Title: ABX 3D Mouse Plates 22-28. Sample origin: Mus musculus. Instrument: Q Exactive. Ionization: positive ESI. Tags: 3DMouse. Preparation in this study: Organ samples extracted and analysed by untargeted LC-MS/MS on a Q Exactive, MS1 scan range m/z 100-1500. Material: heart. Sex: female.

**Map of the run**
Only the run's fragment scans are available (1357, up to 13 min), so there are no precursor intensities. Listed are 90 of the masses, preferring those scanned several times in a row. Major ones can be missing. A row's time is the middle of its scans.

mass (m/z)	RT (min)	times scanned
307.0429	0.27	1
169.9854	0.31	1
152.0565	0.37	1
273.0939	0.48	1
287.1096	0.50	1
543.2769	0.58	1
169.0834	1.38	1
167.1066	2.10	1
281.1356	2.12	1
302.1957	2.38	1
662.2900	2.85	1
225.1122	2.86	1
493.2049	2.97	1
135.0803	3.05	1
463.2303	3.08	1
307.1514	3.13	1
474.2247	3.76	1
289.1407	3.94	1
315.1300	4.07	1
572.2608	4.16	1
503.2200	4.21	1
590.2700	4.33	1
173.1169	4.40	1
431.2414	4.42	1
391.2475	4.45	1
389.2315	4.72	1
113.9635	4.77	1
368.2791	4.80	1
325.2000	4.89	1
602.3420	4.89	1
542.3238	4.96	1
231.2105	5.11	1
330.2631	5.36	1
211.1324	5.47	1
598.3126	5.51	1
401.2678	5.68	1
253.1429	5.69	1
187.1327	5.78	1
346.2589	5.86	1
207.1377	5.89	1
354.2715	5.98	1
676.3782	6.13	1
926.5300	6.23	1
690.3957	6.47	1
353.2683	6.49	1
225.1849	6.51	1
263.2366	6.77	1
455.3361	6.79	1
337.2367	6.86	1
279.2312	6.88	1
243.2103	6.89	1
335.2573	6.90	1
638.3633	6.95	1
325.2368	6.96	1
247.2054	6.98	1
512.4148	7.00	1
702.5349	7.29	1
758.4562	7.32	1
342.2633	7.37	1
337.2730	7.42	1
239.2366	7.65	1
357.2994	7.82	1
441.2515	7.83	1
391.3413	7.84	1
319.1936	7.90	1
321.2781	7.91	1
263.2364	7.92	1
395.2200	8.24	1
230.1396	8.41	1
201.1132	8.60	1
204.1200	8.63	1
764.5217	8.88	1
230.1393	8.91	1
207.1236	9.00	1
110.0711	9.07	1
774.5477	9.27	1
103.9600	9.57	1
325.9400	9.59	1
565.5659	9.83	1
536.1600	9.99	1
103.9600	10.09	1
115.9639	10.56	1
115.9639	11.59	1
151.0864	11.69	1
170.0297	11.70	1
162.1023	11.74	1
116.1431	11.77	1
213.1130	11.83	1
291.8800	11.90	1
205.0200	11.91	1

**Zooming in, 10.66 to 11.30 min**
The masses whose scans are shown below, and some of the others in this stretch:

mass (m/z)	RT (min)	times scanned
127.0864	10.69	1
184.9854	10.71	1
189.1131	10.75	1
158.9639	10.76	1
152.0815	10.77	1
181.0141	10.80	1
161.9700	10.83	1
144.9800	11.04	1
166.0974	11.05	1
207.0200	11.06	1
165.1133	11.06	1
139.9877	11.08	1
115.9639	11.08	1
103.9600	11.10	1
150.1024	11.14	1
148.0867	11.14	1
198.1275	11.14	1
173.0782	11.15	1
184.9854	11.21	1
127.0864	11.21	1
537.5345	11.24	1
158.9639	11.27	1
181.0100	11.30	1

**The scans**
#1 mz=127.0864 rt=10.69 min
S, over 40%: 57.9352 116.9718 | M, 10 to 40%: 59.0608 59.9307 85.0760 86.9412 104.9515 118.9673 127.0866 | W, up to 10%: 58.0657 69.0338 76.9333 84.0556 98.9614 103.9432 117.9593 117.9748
Mass differences fit C2H2O to 85.0760. C6H11N2O+; most likely C6H10N2O as [M+H]+. No structure assigned. Much of the strong signal is not assigned to this ion.

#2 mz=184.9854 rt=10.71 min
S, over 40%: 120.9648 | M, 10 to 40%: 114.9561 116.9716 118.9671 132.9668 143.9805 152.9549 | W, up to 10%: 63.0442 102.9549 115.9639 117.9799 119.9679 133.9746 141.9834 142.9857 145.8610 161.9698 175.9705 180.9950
Likely inorganic or metal-containing ion. (p = 0.80)

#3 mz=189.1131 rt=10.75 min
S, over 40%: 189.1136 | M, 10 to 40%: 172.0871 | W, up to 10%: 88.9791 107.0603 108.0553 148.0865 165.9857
Mass differences fit NH3 to 172.0871. Ion formula C10H13N4+; adduct and structure open. A better scan would help confirm this. (p = 0.98)

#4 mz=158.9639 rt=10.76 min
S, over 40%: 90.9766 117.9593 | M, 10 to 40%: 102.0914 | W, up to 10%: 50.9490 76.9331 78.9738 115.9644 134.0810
Likely salt cluster ion. (p = 0.80)

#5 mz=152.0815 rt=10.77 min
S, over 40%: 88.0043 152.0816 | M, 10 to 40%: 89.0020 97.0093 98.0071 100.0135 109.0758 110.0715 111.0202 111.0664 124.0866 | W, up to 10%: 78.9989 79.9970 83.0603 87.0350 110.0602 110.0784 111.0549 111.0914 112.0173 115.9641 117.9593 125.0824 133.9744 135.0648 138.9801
Mass differences fit CO to 124.0866, C2H2O to 110.0715, HNCO to 109.0758. Ion formula probably C7H10N3O+.

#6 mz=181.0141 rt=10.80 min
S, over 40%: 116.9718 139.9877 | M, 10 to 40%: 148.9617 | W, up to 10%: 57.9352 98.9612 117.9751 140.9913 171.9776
Likely inorganic or metal-containing ion. (p = 0.80)

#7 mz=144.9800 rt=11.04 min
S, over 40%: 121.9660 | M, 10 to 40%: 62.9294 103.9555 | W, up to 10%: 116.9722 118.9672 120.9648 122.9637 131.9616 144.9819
Likely inorganic or metal-containing ion. A better scan would help confirm this. (p = 0.78)

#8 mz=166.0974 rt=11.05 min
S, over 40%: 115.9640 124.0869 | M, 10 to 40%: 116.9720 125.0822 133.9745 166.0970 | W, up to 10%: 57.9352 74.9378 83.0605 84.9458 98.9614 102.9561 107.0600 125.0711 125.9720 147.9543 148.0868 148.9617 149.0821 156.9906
Mass differences fit C2H2O to 124.0869. Ion formula probably C8H12N3O+. A better scan would help confirm this. Much of the strong signal is not assigned to this ion.

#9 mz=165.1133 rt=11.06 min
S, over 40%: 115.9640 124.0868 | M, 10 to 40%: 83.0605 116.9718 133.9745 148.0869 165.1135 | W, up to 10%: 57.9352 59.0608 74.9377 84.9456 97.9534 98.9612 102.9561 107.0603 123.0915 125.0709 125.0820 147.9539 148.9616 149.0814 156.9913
Mass differences fit NH3 to 148.0869. Ion formula C8H13N4+; adduct and structure open. A better scan would help confirm this. Much of the strong signal is not assigned to this ion.

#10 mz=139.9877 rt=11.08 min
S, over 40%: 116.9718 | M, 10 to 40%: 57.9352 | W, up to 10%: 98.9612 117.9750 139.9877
Likely inorganic or metal-containing ion. (p = 0.80)

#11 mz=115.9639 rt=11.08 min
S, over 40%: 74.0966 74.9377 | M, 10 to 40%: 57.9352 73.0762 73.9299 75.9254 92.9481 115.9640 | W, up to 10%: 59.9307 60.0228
Likely inorganic or metal-containing ion. (p = 0.80)

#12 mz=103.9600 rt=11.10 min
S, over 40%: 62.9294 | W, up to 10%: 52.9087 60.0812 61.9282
Likely inorganic or metal-containing ion. A better scan would help confirm this. (p = 0.78)

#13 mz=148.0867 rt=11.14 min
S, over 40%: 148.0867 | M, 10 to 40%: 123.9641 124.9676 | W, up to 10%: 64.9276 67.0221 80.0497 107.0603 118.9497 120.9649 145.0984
Ion formula C8H10N3+; adduct and structure open. A better scan would help confirm this.

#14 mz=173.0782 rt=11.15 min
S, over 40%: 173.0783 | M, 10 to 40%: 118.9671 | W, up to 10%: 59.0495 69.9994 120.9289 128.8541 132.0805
Low-mass fragments fit 59.0495 C3H7O+.

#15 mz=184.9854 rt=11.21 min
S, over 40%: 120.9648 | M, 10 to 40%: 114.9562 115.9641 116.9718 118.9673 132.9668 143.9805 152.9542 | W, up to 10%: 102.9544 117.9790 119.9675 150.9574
Likely inorganic or metal-containing ion. (p = 0.80)

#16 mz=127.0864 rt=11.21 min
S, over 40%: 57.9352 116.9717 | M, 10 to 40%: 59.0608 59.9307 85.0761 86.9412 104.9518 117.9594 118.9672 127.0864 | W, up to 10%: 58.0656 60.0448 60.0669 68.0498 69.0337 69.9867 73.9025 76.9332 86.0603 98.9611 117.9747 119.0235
Mass differences fit C2H2O to 85.0761. C6H11N2O+; most likely C6H10N2O as [M+H]+. No structure assigned. Much of the strong signal is not assigned to this ion.

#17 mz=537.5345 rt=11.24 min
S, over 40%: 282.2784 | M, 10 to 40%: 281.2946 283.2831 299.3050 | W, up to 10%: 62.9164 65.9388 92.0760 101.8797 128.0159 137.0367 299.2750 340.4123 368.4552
[M+H]+ of C34H68N2O2; a weak lead is N-[2-(hexadecanoylamino)ethyl]hexadecanamide, CCCCCCCCCCCCCCCC(=O)NCCNC(=O)CCCCCCCCCCCCCCC or something close to it. (p = 0.67) Likely class: Fatty Acyls.

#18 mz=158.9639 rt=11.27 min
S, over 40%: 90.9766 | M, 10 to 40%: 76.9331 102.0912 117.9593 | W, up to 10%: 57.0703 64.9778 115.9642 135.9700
Likely salt cluster ion. (p = 0.80)

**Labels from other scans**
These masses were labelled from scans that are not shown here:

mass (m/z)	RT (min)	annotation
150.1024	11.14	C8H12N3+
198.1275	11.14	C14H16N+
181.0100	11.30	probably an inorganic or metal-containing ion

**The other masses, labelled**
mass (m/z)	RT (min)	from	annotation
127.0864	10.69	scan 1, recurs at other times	probably C6H10N2O [M+H]+ (the spectrum may be mixed) (perhaps background, or a peak's tail)
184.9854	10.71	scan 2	probably an inorganic or metal-containing ion
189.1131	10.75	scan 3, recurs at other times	probably C10H13N4+ (perhaps background, or a peak's tail)
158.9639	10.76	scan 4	probably a salt cluster ion
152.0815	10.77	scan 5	tentatively C7H10N3O+
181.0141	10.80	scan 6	probably an inorganic or metal-containing ion
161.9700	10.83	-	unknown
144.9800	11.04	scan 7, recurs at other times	probably an inorganic or metal-containing ion (perhaps background, or a peak's tail)
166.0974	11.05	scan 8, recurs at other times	tentatively C8H12N3O+ (the spectrum may be mixed) (perhaps background, or a peak's tail)
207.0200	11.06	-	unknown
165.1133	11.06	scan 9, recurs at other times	probably C8H13N4+ (the spectrum may be mixed) (perhaps background, or a peak's tail)
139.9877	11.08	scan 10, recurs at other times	probably an inorganic or metal-containing ion (perhaps background, or a peak's tail)
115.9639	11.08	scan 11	probably an inorganic or metal-containing ion
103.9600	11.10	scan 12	probably an inorganic or metal-containing ion
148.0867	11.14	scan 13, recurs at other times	probably C8H10N3+ (perhaps background, or a peak's tail)
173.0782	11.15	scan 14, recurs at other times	unknown (perhaps background, or a peak's tail)
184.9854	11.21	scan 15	probably an inorganic or metal-containing ion
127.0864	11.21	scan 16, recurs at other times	probably C6H10N2O [M+H]+ (the spectrum may be mixed) (perhaps background, or a peak's tail)
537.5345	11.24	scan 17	tentatively N-[2-(hexadecanoylamino)ethyl]hexadecanamide or an isomer, C34H68N2O2 [M+H]+, usually a lab contaminant
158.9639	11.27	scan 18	probably a salt cluster ion